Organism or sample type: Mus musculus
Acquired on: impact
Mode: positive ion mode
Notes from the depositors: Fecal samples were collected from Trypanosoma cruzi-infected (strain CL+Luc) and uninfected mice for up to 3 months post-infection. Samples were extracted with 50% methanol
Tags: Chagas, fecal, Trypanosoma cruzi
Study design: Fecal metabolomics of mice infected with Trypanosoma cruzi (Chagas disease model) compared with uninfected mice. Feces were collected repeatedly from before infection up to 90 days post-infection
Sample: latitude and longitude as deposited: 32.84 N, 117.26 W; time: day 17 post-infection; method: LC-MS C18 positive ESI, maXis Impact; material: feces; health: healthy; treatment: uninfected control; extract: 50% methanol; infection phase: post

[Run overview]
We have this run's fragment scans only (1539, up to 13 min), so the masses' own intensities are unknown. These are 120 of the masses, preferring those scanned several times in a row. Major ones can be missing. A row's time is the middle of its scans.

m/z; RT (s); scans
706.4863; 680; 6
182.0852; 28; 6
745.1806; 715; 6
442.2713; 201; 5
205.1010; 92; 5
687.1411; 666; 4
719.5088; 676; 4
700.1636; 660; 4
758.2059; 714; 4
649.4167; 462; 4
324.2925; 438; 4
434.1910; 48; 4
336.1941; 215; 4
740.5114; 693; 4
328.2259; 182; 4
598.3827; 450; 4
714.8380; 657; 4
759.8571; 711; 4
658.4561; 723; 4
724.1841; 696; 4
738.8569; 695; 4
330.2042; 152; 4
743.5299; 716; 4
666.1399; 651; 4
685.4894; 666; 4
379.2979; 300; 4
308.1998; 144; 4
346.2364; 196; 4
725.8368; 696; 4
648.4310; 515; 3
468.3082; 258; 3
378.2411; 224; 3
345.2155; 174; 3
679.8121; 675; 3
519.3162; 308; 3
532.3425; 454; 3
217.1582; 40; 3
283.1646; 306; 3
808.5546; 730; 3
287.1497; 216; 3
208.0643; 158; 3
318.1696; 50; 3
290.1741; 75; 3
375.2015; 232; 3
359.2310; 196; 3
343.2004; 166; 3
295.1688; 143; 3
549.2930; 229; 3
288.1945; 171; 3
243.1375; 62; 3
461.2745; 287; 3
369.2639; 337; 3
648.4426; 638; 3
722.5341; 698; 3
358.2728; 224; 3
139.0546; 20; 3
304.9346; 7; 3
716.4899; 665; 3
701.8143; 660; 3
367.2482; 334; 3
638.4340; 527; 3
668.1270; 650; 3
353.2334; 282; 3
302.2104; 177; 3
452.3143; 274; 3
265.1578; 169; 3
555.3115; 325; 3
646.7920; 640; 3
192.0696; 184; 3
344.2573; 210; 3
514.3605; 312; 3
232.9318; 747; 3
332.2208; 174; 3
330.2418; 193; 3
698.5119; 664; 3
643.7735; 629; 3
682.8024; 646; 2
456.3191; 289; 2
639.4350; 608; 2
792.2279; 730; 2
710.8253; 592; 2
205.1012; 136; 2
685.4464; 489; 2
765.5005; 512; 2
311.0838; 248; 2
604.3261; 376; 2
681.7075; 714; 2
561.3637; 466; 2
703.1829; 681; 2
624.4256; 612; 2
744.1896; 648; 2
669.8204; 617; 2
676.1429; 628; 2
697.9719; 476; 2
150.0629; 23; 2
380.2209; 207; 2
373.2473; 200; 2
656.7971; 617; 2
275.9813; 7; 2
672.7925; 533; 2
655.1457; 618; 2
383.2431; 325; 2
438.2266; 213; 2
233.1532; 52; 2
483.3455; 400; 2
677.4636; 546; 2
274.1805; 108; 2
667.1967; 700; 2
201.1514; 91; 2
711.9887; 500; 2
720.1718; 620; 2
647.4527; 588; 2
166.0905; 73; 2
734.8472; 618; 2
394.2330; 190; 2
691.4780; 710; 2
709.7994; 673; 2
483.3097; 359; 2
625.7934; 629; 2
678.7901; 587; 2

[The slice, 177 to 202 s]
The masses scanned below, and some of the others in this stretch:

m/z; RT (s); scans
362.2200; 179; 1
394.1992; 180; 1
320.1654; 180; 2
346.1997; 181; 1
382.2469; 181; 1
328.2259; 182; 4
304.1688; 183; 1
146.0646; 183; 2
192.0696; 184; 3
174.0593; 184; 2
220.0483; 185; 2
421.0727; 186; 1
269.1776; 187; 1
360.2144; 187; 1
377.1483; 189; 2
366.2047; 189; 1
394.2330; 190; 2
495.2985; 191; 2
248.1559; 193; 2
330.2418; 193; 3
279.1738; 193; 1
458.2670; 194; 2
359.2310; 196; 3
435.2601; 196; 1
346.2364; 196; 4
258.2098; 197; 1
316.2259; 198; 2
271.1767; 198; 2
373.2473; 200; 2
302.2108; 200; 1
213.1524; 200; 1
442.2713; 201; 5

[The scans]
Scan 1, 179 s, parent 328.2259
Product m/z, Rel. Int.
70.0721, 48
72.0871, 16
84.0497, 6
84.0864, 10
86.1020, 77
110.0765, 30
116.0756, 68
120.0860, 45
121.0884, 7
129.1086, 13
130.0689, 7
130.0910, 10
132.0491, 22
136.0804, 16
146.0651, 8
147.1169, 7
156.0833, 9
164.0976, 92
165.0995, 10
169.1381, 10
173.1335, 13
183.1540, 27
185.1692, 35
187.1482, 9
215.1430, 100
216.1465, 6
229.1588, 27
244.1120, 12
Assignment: C16H30N3O4+; most likely C16H29N3O4 as [M+H]+. No structure assigned. Some main peaks are unassigned, so the spectrum may be mixed.

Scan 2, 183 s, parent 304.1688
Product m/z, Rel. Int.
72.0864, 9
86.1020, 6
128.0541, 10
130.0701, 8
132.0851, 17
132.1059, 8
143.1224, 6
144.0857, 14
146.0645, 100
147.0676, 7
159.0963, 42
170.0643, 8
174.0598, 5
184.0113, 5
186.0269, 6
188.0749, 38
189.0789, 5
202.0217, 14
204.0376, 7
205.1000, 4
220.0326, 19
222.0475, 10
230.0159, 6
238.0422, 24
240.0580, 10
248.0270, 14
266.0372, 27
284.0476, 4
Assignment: Composition C16H22N3O3+; not identified further. A better scan would help confirm this. Some main peaks are unassigned, so the spectrum may be mixed.

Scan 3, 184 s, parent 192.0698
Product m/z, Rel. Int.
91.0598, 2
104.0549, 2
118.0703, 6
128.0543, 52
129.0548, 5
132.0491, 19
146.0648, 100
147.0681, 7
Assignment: Tentatively N-acetyl-dl-methionine, CSCCC(NC(C)=O)C(=O)O (C7H13NO3S, [M+H]+). Class: Carboxylic acids and derivatives.
Possible structures for C7H13NO3S [M+H]+ (probability):
  N-acetyl-dl-methionine, CSCCC(NC(C)=O)C(=O)O 0.52
  CC(=O)CNC(CCS)C(=O)O 0.05
  other 0.43
Fragment ions:
  146.0648: C6H12NOS+ loss of CH2O2
  132.0491: C5H10NOS+ loss of C2H4O2
  128.0543: C6H10NS+ loss of CH2O2 + H2O
  118.0703: C5H12NS+ loss of C2H2O3

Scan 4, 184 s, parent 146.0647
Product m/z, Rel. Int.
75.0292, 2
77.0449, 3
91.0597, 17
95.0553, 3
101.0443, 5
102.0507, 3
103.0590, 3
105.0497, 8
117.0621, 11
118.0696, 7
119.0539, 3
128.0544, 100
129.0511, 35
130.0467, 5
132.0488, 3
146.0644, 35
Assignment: C6H12NOS+; most likely C6H11NOS as [M+H]+. No structure assigned. A better scan would help confirm this.
Fragment ions:
  146.0644: precursor
  128.0544: C6H10NS+ loss of H2O
  118.0696: C5H12NS+ loss of CO
  91.0597: C4H11S+ loss of C2HNO

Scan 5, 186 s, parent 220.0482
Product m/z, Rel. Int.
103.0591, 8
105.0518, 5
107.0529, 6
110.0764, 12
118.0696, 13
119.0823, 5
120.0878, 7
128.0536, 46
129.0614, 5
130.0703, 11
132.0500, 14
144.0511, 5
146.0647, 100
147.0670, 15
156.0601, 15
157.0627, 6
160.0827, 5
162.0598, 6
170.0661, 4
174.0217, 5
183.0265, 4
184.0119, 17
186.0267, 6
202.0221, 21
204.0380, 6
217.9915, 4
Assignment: Formula candidates: C8H14NO2S2+ 0.20. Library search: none.

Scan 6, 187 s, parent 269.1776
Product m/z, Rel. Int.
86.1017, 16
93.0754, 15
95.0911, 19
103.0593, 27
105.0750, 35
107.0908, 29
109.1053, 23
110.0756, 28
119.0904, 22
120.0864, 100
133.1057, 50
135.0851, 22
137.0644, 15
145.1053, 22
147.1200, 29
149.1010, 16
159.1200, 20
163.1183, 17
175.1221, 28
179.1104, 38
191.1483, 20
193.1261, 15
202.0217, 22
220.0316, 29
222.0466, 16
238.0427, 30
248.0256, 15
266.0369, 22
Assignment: Tentative composition C15H25O4+. A better scan would help confirm this. Some main peaks are unassigned, so the spectrum may be mixed.

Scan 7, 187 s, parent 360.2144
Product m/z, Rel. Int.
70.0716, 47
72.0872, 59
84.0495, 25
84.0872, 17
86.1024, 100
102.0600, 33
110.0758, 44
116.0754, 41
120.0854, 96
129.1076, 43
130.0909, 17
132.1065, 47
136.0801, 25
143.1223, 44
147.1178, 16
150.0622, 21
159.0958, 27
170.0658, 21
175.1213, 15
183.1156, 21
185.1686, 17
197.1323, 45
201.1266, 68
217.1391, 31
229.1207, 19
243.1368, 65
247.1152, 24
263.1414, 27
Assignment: Composition C16H30N3O6+; not identified further. A better scan would help confirm this.

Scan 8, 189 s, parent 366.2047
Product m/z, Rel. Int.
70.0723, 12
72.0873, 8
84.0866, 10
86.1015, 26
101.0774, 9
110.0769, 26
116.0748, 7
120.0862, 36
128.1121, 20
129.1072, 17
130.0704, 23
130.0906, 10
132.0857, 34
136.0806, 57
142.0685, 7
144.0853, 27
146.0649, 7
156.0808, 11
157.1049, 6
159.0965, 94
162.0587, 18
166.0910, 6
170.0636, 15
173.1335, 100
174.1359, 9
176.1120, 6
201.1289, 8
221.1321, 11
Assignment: Tentative composition C18H28N3O5+. A better scan would help confirm this.

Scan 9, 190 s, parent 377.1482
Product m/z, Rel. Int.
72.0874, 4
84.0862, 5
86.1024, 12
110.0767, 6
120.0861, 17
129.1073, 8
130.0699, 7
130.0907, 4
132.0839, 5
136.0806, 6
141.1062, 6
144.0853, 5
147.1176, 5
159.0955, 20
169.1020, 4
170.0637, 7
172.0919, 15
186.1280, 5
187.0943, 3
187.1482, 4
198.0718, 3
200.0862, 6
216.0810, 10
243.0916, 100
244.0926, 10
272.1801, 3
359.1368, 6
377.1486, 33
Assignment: Tentatively Riboflavin, Cc1cc2nc3c(=O)[nH]c(=O)nc-3n(CC(O)C(O)C(O)CO)c2cc1C (C17H20N4O6, [M+H]+).
Possible structures for C17H20N4O6 [M+H]+ (probability):
  Riboflavin, Cc1cc2nc3c(=O)[nH]c(=O)nc-3n(CC(O)C(O)C(O)CO)c2cc1C 0.58
  Cc1ccc2c(nc3c(=O)[nH]c(=O)nc-3n2CC(O)C(O)C(O)CO)c1C 0.10
  Cc1cc2nc3[nH]c(=O)n(CC(O)C(O)C(O)CO)c(=O)c3nc2cc1C 0.03
  other 0.29
Fragment ions:
  377.1486: precursor
  359.1368: C17H19N4O5+ loss of H2O
  216.0810: C16H10N+
  186.1280: C13H16N+
  169.1020: C13H13+
  147.1176: C11H15+

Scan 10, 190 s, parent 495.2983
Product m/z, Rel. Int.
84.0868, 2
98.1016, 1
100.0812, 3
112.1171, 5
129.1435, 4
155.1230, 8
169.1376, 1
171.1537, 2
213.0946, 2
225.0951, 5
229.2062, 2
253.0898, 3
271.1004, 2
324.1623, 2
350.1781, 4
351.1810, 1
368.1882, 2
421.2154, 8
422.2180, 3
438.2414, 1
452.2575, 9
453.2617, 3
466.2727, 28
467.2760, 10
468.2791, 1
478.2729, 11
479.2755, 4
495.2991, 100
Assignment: C28H39N4O4+; most likely C28H38N4O4 as [M+H]+. No structure assigned.
Possible structures for C28H38N4O4 [M+H]+ (probability):
  O=C1CC2NCCCNCCCCN(CCCN1)C(=O)CCc1ccc(O)c(c1)Oc1ccc2cc1 (in silico) 0.17
  other 0.83
Fragment ions:
  495.2991: precursor
  478.2729: C28H36N3O4+ loss of NH3
  466.2727: C27H36N3O4+ loss of CH3N
  452.2575: C26H34N3O4+ loss of C2H5N
  438.2414: C25H32N3O4+ loss of C3H7N
  421.2154: C25H29N2O4+ loss of C3H10N2
  368.1882: C22H26NO4+
  350.1781: C22H24NO3+
  324.1623: C20H22NO3+

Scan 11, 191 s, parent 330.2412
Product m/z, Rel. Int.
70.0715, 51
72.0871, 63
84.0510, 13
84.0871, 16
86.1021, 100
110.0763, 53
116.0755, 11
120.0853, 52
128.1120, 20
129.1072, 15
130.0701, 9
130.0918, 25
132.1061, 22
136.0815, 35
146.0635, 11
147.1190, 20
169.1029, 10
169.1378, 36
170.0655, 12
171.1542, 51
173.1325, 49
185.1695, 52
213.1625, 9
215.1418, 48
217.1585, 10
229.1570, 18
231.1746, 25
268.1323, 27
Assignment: Tentative composition C16H32N3O4+. A better scan would help confirm this. Some main peaks are unassigned, so the spectrum may be mixed.

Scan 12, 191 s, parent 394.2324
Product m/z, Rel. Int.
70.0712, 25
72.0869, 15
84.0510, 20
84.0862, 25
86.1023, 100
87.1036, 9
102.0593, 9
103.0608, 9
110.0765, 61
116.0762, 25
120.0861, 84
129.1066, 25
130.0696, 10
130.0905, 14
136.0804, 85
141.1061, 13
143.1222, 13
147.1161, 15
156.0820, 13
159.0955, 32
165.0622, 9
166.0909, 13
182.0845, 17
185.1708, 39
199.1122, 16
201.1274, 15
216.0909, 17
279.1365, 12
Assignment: Tentative composition C20H32N3O5+. A better scan would help confirm this. Some main peaks are unassigned, so the spectrum may be mixed.

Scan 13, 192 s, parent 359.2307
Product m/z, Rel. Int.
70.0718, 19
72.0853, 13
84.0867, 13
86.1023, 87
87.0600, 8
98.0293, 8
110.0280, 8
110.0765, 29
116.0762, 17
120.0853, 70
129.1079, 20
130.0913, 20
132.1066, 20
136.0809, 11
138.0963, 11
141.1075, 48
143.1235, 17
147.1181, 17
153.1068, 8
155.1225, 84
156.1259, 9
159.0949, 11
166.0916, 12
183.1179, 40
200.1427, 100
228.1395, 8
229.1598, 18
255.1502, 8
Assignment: Tentative composition C16H31N4O5+. A better scan would help confirm this. Some main peaks are unassigned, so the spectrum may be mixed.

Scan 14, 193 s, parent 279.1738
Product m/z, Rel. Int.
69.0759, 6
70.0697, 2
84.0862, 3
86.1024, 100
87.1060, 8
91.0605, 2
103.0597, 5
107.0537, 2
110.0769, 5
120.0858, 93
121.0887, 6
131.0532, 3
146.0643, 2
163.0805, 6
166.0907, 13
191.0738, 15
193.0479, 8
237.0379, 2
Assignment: Tentative composition C15H23N2O3+. A better scan would help confirm this. Some main peaks are unassigned, so the spectrum may be mixed.

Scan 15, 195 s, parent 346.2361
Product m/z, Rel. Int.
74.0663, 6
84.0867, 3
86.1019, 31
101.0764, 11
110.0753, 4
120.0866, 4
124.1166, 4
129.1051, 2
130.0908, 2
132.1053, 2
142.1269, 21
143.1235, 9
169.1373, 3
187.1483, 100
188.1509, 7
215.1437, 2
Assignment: C16H32N3O5+; most likely C16H31N3O5 as [M+H]+. No structure assigned. A better scan would help confirm this.
Fragment ions:
  187.1483: C14H19+

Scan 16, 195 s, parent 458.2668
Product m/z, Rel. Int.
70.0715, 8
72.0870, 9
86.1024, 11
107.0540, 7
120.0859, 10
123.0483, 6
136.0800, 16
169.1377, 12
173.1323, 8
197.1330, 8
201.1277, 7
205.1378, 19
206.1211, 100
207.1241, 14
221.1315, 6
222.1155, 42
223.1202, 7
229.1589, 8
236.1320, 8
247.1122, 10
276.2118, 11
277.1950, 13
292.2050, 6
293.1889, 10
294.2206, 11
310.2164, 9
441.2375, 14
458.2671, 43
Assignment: C25H36N3O5+; most likely C25H35N3O5 as [M+H]+. No structure assigned.

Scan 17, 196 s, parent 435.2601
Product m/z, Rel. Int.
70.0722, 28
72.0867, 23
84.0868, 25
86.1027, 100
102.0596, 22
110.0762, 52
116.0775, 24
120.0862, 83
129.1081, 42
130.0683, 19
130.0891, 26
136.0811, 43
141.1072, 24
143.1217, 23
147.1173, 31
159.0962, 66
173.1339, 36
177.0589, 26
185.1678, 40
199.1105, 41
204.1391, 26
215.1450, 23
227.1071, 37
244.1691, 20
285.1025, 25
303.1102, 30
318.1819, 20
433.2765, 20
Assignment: Tentative composition C22H35N4O5+. This spectrum alone may not be enough to confirm it.

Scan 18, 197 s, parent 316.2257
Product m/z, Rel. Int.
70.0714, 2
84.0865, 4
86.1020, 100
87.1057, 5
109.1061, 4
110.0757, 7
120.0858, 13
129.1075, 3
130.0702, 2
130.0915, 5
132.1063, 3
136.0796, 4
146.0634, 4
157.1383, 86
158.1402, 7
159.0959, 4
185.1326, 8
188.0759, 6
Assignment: C15H30N3O4+; most likely C15H29N3O4 as [M+H]+. No structure assigned. Some main peaks are unassigned, so the spectrum may be mixed.

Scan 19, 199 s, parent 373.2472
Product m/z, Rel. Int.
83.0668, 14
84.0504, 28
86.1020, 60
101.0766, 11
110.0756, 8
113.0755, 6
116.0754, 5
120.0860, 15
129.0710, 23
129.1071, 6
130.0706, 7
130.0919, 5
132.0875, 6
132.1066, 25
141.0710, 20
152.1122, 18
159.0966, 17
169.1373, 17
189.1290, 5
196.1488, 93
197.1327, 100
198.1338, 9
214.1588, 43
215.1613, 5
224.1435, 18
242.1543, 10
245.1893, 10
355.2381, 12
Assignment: C17H33N4O5+; most likely C17H32N4O5 as [M+H]+. No structure assigned.
Possible structures for C17H32N4O5 [M+H]+ (probability):
  Gln-Ile-Leu, CCC(C)C(NC(=O)C(N)CCC(N)=O)C(=O)NC(CC(C)C)C(=O)O 0.13
  Gln-Leu-Leu, CC(C)CC(NC(=O)C(CC(C)C)NC(=O)C(N)CCC(N)=O)C(=O)O 0.12
  Gln-Leu-Ile, CCC(C)C(NC(=O)C(CC(C)C)NC(=O)C(N)CCC(N)=O)C(=O)O 0.08
  Gln-Ile-Ile, CCC(C)C(NC(=O)C(NC(=O)C(N)CCC(N)=O)C(C)CC)C(=O)O 0.06
  other 0.61
Fragment ions:
  355.2381: C17H31N4O4+ loss of H2O
  245.1893: C12H25N2O3+
  242.1543: C16H20NO+
  224.1435: C16H18N+
  214.1588: C15H20N+
  197.1327: C15H17+
  189.1290: C13H17O+
  141.0710: C11H9+
  129.0710: C10H9+

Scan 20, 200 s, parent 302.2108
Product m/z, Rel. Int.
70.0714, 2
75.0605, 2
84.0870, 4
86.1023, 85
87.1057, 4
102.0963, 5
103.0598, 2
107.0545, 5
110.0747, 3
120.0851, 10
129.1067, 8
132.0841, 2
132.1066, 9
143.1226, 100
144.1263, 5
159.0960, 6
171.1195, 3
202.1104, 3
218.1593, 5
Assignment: Tentative composition C14H28N3O4+. Some main peaks are unassigned, so the spectrum may be mixed.

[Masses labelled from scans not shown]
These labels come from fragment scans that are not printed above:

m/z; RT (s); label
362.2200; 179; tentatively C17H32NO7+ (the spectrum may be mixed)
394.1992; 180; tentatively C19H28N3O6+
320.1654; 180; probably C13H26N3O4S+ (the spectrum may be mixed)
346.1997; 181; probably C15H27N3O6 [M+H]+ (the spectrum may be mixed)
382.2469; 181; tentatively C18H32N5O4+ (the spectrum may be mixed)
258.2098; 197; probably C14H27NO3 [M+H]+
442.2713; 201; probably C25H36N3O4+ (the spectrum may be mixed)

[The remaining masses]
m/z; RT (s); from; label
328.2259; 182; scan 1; probably C16H29N3O4 [M+H]+ (the spectrum may be mixed)
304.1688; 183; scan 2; probably C16H22N3O3+ (the spectrum may be mixed)
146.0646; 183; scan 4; probably C6H11NOS [M+H]+
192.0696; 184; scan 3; tentatively N-acetyl-dl-methionine, C7H13NO3S [M+H]+
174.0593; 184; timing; probably [M+H-H2O]+ of the molecule that gives 192.0696 (tentatively N-acetyl-dl-methionine)
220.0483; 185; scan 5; no label
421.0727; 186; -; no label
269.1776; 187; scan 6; tentatively C15H25O4+ (the spectrum may be mixed)
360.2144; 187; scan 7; probably C16H30N3O6+
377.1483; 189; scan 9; tentatively Riboflavin, C17H20N4O6 [M+H]+
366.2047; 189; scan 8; tentatively C18H28N3O5+
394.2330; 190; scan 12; tentatively C20H32N3O5+ (the spectrum may be mixed)
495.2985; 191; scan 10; probably C28H38N4O4 [M+H]+
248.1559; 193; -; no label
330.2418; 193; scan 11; tentatively C16H32N3O4+ (the spectrum may be mixed)
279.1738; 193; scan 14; tentatively C15H23N2O3+ (the spectrum may be mixed)
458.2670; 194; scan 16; probably C25H35N3O5 [M+H]+
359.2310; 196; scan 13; tentatively C16H31N4O5+ (the spectrum may be mixed)
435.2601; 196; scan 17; tentatively C22H35N4O5+
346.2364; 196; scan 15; probably C16H31N3O5 [M+H]+
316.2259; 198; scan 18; probably C15H29N3O4 [M+H]+ (the spectrum may be mixed)
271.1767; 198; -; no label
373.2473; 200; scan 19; probably C17H32N4O5 [M+H]+
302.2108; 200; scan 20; tentatively C14H28N3O4+ (the spectrum may be mixed)
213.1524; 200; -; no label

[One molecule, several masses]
- At 184 s, 2 masses probably come from one molecule, tentatively N-acetyl-dl-methionine (C7H13NO3S): 192.0696 [M+H]+ and 174.0593 [M+H-H2O]+.